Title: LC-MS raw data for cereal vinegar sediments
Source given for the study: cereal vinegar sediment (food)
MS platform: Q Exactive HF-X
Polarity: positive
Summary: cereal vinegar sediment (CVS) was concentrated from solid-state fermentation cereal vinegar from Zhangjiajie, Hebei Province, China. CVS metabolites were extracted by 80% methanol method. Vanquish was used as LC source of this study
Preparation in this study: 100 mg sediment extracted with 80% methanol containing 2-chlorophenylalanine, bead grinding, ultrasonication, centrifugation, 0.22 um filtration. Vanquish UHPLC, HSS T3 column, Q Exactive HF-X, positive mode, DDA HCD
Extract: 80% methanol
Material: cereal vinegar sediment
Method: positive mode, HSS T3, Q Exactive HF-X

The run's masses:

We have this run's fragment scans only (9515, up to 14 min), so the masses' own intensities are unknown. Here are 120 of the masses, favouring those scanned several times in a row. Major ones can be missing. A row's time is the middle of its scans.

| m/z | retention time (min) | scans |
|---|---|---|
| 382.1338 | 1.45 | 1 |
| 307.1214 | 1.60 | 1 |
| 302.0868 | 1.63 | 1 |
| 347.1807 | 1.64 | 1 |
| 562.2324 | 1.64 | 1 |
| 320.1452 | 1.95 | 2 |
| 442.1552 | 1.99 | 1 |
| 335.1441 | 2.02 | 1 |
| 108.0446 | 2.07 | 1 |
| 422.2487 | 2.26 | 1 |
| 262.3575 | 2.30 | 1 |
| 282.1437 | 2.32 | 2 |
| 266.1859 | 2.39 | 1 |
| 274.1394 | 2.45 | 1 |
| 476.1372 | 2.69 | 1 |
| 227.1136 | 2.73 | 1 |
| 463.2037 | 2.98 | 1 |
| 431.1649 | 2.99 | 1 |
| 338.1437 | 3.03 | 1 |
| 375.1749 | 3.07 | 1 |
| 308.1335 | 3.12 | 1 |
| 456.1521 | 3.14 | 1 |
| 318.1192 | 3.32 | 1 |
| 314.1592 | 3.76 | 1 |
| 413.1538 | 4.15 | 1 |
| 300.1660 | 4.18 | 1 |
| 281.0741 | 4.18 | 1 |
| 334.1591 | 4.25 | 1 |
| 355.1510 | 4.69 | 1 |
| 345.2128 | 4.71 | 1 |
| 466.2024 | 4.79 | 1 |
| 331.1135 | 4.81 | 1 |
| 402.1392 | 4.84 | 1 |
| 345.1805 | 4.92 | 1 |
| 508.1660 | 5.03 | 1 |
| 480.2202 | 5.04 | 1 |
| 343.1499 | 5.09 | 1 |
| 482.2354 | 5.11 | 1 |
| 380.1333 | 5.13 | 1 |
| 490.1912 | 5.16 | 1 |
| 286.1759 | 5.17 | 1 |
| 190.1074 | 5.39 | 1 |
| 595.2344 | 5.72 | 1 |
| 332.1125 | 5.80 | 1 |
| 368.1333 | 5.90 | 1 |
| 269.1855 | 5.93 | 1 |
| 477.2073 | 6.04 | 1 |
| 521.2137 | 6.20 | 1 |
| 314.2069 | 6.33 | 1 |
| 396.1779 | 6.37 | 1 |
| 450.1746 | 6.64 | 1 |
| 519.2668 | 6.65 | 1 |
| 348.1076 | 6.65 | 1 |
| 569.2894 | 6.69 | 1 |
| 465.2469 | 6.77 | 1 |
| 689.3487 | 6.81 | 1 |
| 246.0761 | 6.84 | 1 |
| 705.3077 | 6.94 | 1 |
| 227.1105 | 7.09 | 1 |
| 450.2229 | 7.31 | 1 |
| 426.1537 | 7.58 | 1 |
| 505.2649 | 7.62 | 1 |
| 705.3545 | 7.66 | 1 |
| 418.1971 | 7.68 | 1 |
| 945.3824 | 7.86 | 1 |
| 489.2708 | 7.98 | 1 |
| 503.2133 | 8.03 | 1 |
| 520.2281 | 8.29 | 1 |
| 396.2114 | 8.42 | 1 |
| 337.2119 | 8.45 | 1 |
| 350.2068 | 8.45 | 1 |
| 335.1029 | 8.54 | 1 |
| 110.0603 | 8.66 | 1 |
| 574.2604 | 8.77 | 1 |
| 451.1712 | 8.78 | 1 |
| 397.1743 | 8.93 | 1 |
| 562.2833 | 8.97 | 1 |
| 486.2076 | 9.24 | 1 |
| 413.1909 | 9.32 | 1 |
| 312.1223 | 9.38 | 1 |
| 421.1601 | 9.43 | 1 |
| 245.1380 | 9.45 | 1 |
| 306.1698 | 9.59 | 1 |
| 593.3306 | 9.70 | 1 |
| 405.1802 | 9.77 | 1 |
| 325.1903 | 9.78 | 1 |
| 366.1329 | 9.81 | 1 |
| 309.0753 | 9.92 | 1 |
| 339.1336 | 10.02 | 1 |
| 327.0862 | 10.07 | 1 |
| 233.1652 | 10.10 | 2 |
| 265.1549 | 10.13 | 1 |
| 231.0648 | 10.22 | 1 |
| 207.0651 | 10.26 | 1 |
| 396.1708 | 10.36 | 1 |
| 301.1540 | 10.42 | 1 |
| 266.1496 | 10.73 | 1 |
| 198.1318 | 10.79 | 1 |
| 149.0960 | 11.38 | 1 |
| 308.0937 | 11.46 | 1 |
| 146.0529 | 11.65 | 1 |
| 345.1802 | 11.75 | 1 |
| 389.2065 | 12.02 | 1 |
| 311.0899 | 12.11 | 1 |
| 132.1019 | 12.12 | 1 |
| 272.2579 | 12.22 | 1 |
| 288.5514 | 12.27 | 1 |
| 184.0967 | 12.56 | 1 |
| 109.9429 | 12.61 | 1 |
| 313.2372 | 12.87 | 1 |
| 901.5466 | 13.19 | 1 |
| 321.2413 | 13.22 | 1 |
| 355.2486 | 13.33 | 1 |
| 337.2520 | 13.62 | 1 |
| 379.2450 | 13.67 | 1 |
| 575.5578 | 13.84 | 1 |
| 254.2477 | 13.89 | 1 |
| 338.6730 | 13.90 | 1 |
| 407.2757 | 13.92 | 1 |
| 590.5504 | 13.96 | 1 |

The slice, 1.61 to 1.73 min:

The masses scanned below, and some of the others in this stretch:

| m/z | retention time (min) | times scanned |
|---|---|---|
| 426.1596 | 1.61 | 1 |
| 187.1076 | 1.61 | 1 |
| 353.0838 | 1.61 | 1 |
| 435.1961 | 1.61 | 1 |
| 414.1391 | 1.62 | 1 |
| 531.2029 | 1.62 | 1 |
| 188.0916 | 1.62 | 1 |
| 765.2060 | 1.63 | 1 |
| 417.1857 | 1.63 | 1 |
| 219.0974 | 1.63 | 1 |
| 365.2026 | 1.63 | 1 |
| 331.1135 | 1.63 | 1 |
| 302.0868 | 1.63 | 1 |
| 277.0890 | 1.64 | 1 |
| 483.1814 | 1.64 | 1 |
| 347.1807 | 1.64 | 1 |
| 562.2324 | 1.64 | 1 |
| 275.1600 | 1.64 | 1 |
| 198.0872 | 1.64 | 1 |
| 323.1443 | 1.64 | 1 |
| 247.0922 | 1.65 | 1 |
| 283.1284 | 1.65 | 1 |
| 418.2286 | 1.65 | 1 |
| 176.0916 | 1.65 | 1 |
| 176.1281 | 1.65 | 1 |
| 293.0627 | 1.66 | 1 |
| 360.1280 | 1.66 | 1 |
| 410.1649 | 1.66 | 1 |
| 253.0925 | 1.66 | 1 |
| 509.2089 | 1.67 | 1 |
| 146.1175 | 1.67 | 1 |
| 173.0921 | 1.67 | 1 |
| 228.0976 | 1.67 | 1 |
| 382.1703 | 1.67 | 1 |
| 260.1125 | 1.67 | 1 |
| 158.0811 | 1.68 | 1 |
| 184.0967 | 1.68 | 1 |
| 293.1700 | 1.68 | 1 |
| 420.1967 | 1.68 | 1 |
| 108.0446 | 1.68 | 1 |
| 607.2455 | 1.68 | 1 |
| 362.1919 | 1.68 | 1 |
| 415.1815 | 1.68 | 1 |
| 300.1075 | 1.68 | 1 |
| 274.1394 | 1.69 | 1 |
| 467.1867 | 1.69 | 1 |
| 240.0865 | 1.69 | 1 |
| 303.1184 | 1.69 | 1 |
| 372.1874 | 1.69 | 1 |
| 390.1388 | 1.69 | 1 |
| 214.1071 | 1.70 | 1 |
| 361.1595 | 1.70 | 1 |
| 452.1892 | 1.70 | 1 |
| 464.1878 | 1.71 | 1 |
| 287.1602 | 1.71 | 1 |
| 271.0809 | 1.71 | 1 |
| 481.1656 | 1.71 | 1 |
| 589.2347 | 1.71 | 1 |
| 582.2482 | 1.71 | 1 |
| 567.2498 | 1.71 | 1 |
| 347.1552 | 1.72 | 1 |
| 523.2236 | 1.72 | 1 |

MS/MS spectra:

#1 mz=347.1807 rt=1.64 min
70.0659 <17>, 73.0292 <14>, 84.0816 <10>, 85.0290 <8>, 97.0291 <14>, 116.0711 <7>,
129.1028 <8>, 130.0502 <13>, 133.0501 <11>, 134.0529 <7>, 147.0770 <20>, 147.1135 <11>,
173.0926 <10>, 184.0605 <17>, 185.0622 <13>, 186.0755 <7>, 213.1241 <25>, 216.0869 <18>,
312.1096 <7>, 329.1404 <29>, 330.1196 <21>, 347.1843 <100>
By mass alone: 173.0926 C7H13N2O3+, 147.1135 C6H15N2O2+, 147.0770 C5H11N2O3+, 133.0501 C5H9O4+, 130.0502 C5H8NO3+, 129.1028 C6H13N2O+, 116.0711 C5H10NO2+, 97.0291 C5H5O2+, 85.0290 C4H5O2+, 84.0816 C5H10N+, 73.0292 C3H5O2+, 70.0659 C4H8N+. No formula scored well. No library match.

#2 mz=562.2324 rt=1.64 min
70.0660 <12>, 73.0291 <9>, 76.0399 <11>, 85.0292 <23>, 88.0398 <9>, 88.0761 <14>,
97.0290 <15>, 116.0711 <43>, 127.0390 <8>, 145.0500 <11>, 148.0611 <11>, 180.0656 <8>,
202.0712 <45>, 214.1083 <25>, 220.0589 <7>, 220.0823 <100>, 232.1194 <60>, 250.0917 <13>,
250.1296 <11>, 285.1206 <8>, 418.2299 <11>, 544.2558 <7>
By mass alone: 148.0611 C5H10NO4+, 116.0711 C5H10NO2+, 97.0290 C5H5O2+, 88.0761 C4H10NO+, 88.0398 C3H6NO2+, 85.0292 C4H5O2+, 76.0399 C2H6NO2+, 73.0291 C3H5O2+, 70.0660 C4H8N+. No formula scored well. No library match.

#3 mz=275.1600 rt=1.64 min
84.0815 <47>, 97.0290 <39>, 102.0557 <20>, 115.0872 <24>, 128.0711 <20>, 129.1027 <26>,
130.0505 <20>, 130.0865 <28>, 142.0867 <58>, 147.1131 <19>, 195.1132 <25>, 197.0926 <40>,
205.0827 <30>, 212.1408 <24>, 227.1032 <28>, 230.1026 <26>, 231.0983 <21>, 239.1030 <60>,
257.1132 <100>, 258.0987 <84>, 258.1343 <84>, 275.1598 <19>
Ion formula probably C12H23N2O5+. Confidence 0.72.
Peak assignments:
  84.0815 C5H10N+
  97.0290 C5H5O2+
  102.0557 C4H8NO2+
  115.0872 C5H11N2O+
  128.0711 C6H10NO2+
  129.1027 C6H13N2O+
  130.0505 C5H8NO3+
  130.0865 C6H12NO2+
  142.0867 C7H12NO2+
  147.1131 C6H15N2O2+
  195.1132 C10H15N2O2+
  197.0926 C9H13N2O3+
  205.0827 C7H13N2O5+ (loss of C5H10)
  227.1032 C10H15N2O4+
  230.1026 C10H16NO5+ (loss of C2H7N)
  231.0983 C9H15N2O5+ (loss of C3H8)
  258.1343 C12H20NO5+ (loss of NH3)
  275.1598 precursor

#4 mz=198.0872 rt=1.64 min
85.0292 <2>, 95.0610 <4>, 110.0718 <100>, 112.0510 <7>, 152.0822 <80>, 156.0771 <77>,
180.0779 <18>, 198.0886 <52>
C8H11N3O3, seen as [M+H]+. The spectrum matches N-Acetylhistidine, C(c1cnc[nH]1)C(NC(C)=O)C(=O)O (MSI level 2). Class: Carboxylic acids and derivatives.
Peak assignments:
  95.0610 C5H7N2+
  110.0718 C5H8N3+ histidine immonium
  152.0822 C7H10N3O+ (loss of CH2O2)
  156.0771 C6H10N3O2+ (loss of C2H2O)
  180.0779 C8H10N3O2+ (loss of H2O)
  198.0886 precursor

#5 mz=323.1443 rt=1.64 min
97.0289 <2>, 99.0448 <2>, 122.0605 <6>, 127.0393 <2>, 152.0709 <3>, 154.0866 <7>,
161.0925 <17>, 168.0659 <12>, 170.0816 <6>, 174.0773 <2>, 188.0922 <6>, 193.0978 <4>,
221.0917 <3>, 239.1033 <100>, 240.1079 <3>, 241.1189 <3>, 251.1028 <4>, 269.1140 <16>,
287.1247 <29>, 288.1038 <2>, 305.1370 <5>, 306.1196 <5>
C12H23N2O8+; most likely C12H22N2O8 as [M+H]+. No structure assigned. Confidence 0.97. Class: Carboxylic acids and derivatives.
Peak assignments:
  122.0605 C7H8NO+
  154.0866 C8H12NO2+
  161.0925 C6H13N2O3+
  168.0659 C8H10NO3+
  170.0816 C8H12NO3+
  188.0922 C8H14NO4+
  239.1033 C11H15N2O4+
  251.1028 C12H15N2O4+
  269.1140 C12H17N2O5+ (loss of 3 H2O)
  287.1247 C12H19N2O6+ (loss of 2 H2O)
  306.1196 C12H20NO8+ (loss of NH3)

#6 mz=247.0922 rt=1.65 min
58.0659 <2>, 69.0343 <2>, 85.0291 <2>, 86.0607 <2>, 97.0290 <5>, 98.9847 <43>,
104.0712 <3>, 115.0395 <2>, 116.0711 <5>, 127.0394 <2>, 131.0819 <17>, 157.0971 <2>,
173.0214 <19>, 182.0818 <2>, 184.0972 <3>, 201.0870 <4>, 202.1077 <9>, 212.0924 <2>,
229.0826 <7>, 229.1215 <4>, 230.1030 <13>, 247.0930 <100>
Losses from the precursor: H2O to 229.0826. By mass alone: 131.0819 C5H11N2O2+, 116.0711 C5H10NO2+, 104.0712 C4H10NO2+, 97.0290 C5H5O2+. No formula scored well. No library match.

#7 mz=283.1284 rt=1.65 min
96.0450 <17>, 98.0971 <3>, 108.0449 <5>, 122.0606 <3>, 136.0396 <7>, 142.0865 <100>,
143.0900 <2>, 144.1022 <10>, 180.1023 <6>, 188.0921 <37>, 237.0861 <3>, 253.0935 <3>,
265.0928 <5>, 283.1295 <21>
Ion formula probably C13H19N2O5+. Confidence 0.63.
Peak assignments:
  96.0450 C5H6NO+
  108.0449 C6H6NO+
  136.0396 C7H6NO2+
  142.0865 C7H12NO2+
  144.1022 C7H14NO2+
  180.1023 C10H14NO2+
  188.0921 C8H14NO4+ (loss of C5H5NO)
  283.1295 precursor

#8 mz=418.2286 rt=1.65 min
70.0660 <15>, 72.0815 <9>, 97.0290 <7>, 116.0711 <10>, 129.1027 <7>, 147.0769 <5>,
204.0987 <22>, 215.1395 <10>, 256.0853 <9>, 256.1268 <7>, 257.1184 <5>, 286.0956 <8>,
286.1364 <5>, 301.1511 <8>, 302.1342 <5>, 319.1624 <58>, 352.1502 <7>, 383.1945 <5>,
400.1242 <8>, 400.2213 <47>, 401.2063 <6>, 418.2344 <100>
Losses from the precursor: H2O to 400.2213. By mass alone: 147.0769 C5H11N2O3+, 129.1027 C6H13N2O+, 116.0711 C5H10NO2+, 97.0290 C5H5O2+, 72.0815 C4H10N+, 70.0660 C4H8N+. Formula candidates: C17H32N5O7+ 0.20. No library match.

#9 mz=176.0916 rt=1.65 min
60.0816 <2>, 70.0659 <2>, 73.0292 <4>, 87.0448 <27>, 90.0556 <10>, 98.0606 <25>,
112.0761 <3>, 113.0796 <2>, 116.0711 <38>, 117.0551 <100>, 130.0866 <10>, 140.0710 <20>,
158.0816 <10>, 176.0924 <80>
C7H14NO4+; most likely C7H13NO4 as [M+H]+. No structure assigned. Confidence 0.98. Class: Carboxylic acids and derivatives.
Peak assignments:
  87.0448 C4H7O2+ (loss of C3H7NO2)
  90.0556 C3H8NO2+ (loss of C4H6O2)
  98.0606 C5H8NO+ (loss of C2H6O3)
  116.0711 C5H10NO2+ (loss of C2H4O2)
  117.0551 C5H9O3+ (loss of C2H5NO)
  130.0866 C6H12NO2+ (loss of CH2O2)
  140.0710 C7H10NO2+ (loss of 2 H2O)
  158.0816 C7H12NO3+ (loss of H2O)
  176.0924 precursor
Chance of each structure for C7H13NO4 [M+H]+:
  Spermidic acid, O=C(O)CCCNCCC(=O)O 0.27
  CC(CC(=O)O)NC(C)C(=O)O 0.11
  not listed 0.62

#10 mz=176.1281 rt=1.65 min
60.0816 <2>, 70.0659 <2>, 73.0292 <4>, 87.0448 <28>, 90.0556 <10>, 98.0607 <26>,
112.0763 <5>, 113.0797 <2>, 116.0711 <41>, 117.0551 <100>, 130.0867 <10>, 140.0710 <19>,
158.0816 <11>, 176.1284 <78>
The ion is C8H18NO3+. Confidence 1.00.
Peak assignments:
  73.0292 C3H5O2+
  87.0448 C4H7O2+ (loss of C4H11NO)
  90.0556 C3H8NO2+ (loss of C5H10O)
  98.0607 C5H8NO+
  112.0763 C6H10NO+
  116.0711 C5H10NO2+ (loss of C3H8O)
  117.0551 C5H9O3+ (loss of C3H9N)
  130.0867 C6H12NO2+ (loss of C2H6O)
  176.1284 precursor

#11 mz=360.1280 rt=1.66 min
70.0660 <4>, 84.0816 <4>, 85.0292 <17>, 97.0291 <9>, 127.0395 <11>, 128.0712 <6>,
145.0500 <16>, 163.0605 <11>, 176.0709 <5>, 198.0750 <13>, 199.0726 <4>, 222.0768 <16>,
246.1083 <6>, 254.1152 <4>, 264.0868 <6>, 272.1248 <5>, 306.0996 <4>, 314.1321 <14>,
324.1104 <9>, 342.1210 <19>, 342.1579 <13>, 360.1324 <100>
Ion formula probably C15H22NO9+. Confidence 0.56.
Peak assignments:
  70.0660 C4H8N+
  84.0816 C5H10N+
  85.0292 C4H5O2+
  97.0291 C5H5O2+
  127.0395 C6H7O3+
  128.0712 C6H10NO2+
  145.0500 C6H9O4+
  163.0605 C6H11O5+
  176.0709 C10H10NO2+
  222.0768 C11H12NO4+
  254.1152 C13H18O5+•
  306.0996 C15H16NO6+ (loss of 3 H2O)
  324.1104 C15H18NO7+ (loss of 2 H2O)
  342.1210 C15H20NO8+ (loss of H2O)
  360.1324 precursor

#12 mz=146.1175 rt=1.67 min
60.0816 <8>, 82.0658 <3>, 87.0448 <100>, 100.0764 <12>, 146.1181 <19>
The ion is C7H16NO2+. Confidence 1.00. Class: Carboxylic acids and derivatives.
Peak assignments:
  60.0816 C3H10N+ (loss of C4H6O2)
  87.0448 C4H7O2+ (loss of C3H9N)
  100.0764 C5H10NO+ (loss of C2H6O)
  146.1181 precursor

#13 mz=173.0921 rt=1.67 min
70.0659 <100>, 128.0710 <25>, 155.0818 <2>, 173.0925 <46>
The ion is C7H13N2O3+. Confidence 1.00. Class: Carboxylic acids and derivatives.
Peak assignments:
  70.0659 C4H8N+
  128.0710 C6H10NO2+ (loss of CH3NO)
  173.0925 precursor

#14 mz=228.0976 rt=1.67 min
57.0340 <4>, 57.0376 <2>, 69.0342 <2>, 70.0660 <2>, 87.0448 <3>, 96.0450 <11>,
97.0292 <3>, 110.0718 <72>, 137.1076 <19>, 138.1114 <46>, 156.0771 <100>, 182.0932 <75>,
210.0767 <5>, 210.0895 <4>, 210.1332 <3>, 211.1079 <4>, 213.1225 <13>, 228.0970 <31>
The ion is C9H14N3O4+. Confidence 1.00. Class: Carboxylic acids and derivatives.
Peak assignments:
  57.0340 C3H5O+
  96.0450 C5H6NO+
  110.0718 C5H8N3+
  137.1076 C8H13N2+ (loss of CHNO4)
  156.0771 C6H10N3O2+ (loss of C3H4O2)
  182.0932 C8H12N3O2+ (loss of CH2O2)
  228.0970 precursor

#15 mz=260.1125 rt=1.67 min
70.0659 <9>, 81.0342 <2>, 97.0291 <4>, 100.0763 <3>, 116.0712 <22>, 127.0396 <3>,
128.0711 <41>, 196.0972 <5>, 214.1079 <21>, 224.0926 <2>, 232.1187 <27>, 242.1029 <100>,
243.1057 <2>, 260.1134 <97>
The ion is C11H18NO6+. Confidence 1.00. Class: Carboxylic acids and derivatives.
Peak assignments:
  70.0659 C4H8N+
  116.0712 C5H10NO2+
  128.0711 C6H10NO2+
  196.0972 C10H14NO3+ (loss of CH2O2 + H2O)
  214.1079 C10H16NO4+ (loss of CH2O2)
  232.1187 C10H18NO5+ (loss of CO)
  242.1029 C11H16NO5+ (loss of H2O)
  260.1134 precursor

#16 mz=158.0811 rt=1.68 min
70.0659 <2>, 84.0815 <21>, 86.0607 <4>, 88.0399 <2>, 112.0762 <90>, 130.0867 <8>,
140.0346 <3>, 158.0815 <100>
The ion is C7H12NO3+. Confidence 1.00.
Peak assignments:
  84.0815 C5H10N+ (loss of C2H2O3)
  86.0607 C4H8NO+ (loss of C3H4O2)
  112.0762 C6H10NO+ (loss of CH2O2)
  130.0867 C6H12NO2+ (loss of CO)
  158.0815 precursor

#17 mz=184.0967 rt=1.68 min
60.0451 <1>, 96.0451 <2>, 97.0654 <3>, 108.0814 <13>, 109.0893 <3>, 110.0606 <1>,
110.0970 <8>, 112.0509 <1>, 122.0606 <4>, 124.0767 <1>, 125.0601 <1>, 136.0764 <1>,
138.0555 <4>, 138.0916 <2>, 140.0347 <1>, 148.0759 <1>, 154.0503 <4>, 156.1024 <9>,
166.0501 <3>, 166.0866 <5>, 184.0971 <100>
The ion is C9H14NO3+. Confidence 0.99.
Peak assignments:
  60.0451 C2H6NO+
  96.0451 C5H6NO+ (loss of C4H8O2)
  97.0654 C6H9O+ (loss of C3H5NO2)
  108.0814 C7H10N+ (loss of C2H4O3)
  110.0606 C6H8NO+ (loss of C3H6O2)
  110.0970 C7H12N+ (loss of C2H2O3)
  122.0606 C7H8NO+ (loss of C2H6O2)
  124.0767 C7H10NO+ (loss of C2H4O2)
  125.0601 C7H9O2+ (loss of C2H5NO)
  136.0764 C8H10NO+ (loss of CH4O2)
  138.0555 C7H8NO2+ (loss of C2H6O)
  138.0916 C8H12NO+ (loss of CH2O2)
  140.0347 C6H6NO3+ (loss of C3H8)
  148.0759 C9H10NO+ (loss of 2 H2O)
  154.0503 C7H8NO3+ (loss of C2H6)
  156.1024 C8H14NO2+ (loss of CO)
  166.0866 C9H12NO2+ (loss of H2O)
  184.0971 precursor

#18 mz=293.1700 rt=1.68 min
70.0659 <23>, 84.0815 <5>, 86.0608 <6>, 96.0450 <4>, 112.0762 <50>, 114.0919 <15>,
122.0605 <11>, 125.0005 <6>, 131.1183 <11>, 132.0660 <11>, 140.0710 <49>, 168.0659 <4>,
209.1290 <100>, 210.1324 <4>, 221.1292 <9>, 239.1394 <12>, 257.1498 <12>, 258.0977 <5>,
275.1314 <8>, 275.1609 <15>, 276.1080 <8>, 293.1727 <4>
C12H25N2O6+; most likely C12H24N2O6 as [M+H]+. No structure assigned. Confidence 0.84.
Peak assignments:
  70.0659 C4H8N+
  84.0815 C5H10N+
  86.0608 C4H8NO+
  96.0450 C5H6NO+
  112.0762 C6H10NO+
  114.0919 C6H12NO+
  122.0605 C7H8NO+
  131.1183 C6H15N2O+
  132.0660 C5H10NO3+
  140.0710 C7H10NO2+
  209.1290 C11H17N2O2+
  221.1292 C12H17N2O2+
  239.1394 C12H19N2O3+ (loss of 3 H2O)
  257.1498 C12H21N2O4+ (loss of 2 H2O)
  275.1609 C12H23N2O5+ (loss of H2O)
  293.1727 precursor

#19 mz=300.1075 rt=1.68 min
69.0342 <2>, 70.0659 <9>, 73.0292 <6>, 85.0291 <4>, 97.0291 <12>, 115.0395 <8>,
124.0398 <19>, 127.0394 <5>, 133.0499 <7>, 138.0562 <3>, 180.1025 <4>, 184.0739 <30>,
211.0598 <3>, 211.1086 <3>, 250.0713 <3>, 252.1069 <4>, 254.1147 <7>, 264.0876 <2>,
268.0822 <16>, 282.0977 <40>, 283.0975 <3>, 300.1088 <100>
Level 4: C13H18NO7+.
Peak assignments:
  69.0342 C4H5O+
  70.0659 C4H8N+
  73.0292 C3H5O2+
  85.0291 C4H5O2+
  97.0291 C5H5O2+
  115.0395 C5H7O3+
  124.0398 C6H6NO2+
  127.0394 C6H7O3+
  133.0499 C5H9O4+
  138.0562 C7H8NO2+
  180.1025 C10H14NO2+
  250.0713 C12H12NO5+
  264.0876 C13H14NO5+ (loss of 2 H2O)
  268.0822 C12H14NO6+ (loss of CH4O)
  282.0977 C13H16NO6+ (loss of H2O)
  300.1088 precursor

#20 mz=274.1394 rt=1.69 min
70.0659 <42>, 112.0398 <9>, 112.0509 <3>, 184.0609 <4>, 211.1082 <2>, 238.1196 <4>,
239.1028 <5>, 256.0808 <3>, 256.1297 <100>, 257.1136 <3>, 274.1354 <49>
The ion is C11H20N3O5+. Confidence 0.99.
Peak assignments:
  70.0659 C4H8N+
  112.0398 C5H6NO2+
  184.0609 C8H10NO4+ (loss of C3H10N2O)
  239.1028 C11H15N2O4+ (loss of H2O + NH3)
  256.1297 C11H18N3O4+ (loss of H2O)

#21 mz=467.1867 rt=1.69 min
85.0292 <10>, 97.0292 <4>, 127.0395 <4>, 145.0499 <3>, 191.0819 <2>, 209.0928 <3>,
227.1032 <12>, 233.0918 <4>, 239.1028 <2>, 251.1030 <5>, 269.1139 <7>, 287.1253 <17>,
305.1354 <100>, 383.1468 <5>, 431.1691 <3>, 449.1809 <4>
The ion is C18H31N2O12+. Confidence 1.00.
Peak assignments:
  85.0292 C4H5O2+
  227.1032 C10H15N2O4+
  251.1030 C12H15N2O4+
  269.1139 C12H17N2O5+
  287.1253 C12H19N2O6+
  305.1354 C12H21N2O7+
  383.1468 C17H23N2O8+

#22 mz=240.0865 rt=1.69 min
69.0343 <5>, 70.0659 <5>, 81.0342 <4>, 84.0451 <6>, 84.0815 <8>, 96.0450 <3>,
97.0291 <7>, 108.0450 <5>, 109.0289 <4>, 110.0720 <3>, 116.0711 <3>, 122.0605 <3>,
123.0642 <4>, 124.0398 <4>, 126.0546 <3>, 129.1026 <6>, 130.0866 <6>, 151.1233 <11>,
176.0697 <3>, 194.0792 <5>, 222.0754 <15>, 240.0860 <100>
Losses from the precursor: C5H8O4 to 108.0450. By mass alone: 130.0866 C6H12NO2+, 124.0398 C6H6NO2+, 122.0605 C7H8NO+, 116.0711 C5H10NO2+, 110.0720 C5H8N3+, 109.0289 C6H5O2+, 108.0450 C6H6NO+, 97.0291 C5H5O2+, 96.0450 C5H6NO+, 84.0815 C5H10N+, 84.0451 C4H6NO+, 81.0342 C5H5O+, 70.0659 C4H8N+, 69.0343 C4H5O+. No formula scored well. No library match.

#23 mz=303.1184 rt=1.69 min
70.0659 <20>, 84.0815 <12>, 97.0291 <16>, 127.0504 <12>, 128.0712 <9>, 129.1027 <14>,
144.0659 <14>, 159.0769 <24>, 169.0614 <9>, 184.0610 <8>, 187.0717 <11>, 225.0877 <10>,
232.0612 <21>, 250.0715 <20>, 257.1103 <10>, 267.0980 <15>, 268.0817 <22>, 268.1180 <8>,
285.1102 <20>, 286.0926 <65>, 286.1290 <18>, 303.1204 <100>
The ion is C12H19N2O7+. Confidence 0.92.
Peak assignments:
  70.0659 C4H8N+
  84.0815 C5H10N+
  97.0291 C5H5O2+
  127.0504 C5H7N2O2+
  128.0712 C6H10NO2+
  129.1027 C6H13N2O+
  144.0659 C6H10NO3+
  159.0769 C6H11N2O3+
  169.0614 C7H9N2O3+
  184.0610 C8H10NO4+
  187.0717 C7H11N2O4+
  225.0877 C10H13N2O4+ (loss of C2H6O3)
  232.0612 C12H10NO4+
  250.0715 C12H12NO5+ (loss of 2 H2O + NH3)
  267.0980 C12H15N2O5+ (loss of 2 H2O)
  285.1102 C12H17N2O6+ (loss of H2O)
  286.0926 C12H16NO7+ (loss of NH3)
  303.1204 precursor

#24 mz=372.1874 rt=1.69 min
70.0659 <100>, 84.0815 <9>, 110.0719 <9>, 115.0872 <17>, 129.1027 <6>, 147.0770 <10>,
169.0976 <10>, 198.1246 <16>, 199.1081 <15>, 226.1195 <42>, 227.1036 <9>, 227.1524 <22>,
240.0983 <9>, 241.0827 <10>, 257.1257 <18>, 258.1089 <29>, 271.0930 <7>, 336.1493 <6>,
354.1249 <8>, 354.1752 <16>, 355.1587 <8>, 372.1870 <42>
Ion C15H26N5O6+; neutral C15H25N5O6, RDBE 6; structure open.
Peak assignments:
  70.0659 C4H8N+
  84.0815 C5H10N+
  110.0719 C5H8N3+
  115.0872 C5H11N2O+
  129.1027 C6H13N2O+
  147.0770 C5H11N2O3+
  169.0976 C8H13N2O2+
  198.1246 C9H16N3O2+
  199.1081 C9H15N2O3+
  226.1195 C10H16N3O3+
  227.1036 C10H15N2O4+
  240.0983 C10H14N3O4+
  241.0827 C10H13N2O5+
  257.1257 C10H17N4O4+
  258.1089 C10H16N3O5+
  271.0930 C11H15N2O6+
  372.1870 precursor

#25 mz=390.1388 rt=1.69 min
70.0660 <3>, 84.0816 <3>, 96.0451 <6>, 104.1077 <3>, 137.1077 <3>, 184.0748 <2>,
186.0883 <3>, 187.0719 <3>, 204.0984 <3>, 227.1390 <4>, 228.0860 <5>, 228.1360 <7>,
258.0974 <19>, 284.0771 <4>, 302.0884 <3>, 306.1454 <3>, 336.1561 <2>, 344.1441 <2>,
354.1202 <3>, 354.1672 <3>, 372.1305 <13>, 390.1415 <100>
Ion formula probably C16H24NO10+. This ion alone may not settle the call. Confidence 0.71.
Peak assignments:
  70.0660 C4H8N+
  84.0816 C5H10N+
  96.0451 C5H6NO+
  104.1077 C5H14NO+
  258.0974 C11H16NO6+
  284.0771 C12H14NO7+
  302.0884 C12H16NO8+ (loss of C4H8O2)
  354.1202 C16H20NO8+ (loss of 2 H2O)
  372.1305 C16H22NO9+ (loss of H2O)
  390.1415 precursor

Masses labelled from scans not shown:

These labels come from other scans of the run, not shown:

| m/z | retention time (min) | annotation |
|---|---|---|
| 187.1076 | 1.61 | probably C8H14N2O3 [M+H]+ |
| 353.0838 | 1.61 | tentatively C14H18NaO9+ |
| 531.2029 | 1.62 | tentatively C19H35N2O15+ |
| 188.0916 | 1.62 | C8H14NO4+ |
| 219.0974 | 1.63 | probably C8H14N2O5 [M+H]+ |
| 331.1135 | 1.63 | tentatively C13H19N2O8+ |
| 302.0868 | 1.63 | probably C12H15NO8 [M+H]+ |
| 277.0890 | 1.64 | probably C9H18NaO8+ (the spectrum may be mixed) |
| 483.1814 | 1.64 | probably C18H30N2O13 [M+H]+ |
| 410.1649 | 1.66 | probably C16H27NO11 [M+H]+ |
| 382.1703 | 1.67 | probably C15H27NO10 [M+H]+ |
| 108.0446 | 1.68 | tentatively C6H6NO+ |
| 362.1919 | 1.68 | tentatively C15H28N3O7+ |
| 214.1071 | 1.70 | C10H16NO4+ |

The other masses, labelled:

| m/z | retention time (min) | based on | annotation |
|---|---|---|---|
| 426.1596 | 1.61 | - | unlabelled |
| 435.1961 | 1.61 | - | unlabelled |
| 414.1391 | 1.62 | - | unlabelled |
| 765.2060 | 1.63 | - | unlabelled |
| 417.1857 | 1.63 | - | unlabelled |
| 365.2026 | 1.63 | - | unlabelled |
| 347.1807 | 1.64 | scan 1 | unlabelled |
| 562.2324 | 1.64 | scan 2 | unlabelled |
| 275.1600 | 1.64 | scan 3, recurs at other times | tentatively C12H23N2O5+ (perhaps background, or a peak's tail) |
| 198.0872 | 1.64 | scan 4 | putatively N-Acetylhistidine, C8H11N3O3 [M+H]+ |
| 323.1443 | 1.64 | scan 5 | probably C12H22N2O8 [M+H]+ |
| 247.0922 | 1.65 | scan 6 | unlabelled |
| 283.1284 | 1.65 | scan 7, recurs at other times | tentatively C13H19N2O5+ (perhaps background, or a peak's tail) |
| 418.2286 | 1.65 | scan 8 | unlabelled |
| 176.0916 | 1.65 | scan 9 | probably C7H13NO4 [M+H]+ |
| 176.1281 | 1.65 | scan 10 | C8H18NO3+ |
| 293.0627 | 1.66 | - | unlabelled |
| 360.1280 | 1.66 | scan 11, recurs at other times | tentatively C15H22NO9+ (perhaps background, or a peak's tail) |
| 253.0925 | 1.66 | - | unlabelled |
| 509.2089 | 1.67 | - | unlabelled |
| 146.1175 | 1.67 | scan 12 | C7H16NO2+ |
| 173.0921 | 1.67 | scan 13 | C7H13N2O3+ |
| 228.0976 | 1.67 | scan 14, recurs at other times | C9H14N3O4+ (perhaps background, or a peak's tail) |
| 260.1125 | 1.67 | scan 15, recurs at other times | C11H18NO6+ (perhaps background, or a peak's tail) |
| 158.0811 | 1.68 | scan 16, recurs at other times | C7H12NO3+ (perhaps background, or a peak's tail) |
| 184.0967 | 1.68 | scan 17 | C9H14NO3+ |
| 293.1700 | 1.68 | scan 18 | probably C12H24N2O6 [M+H]+ |
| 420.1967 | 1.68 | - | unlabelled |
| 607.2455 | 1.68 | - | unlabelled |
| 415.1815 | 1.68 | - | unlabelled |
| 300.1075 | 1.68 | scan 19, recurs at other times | C13H18NO7+ (perhaps background, or a peak's tail) |
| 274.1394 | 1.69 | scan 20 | C11H20N3O5+ |
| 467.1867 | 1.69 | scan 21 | C18H31N2O12+ |
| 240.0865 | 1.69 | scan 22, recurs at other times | unlabelled (perhaps background, or a peak's tail) |
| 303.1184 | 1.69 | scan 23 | C12H19N2O7+ |
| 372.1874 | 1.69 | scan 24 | C15H26N5O6+ |
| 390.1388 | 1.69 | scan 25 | tentatively C16H24NO10+ |
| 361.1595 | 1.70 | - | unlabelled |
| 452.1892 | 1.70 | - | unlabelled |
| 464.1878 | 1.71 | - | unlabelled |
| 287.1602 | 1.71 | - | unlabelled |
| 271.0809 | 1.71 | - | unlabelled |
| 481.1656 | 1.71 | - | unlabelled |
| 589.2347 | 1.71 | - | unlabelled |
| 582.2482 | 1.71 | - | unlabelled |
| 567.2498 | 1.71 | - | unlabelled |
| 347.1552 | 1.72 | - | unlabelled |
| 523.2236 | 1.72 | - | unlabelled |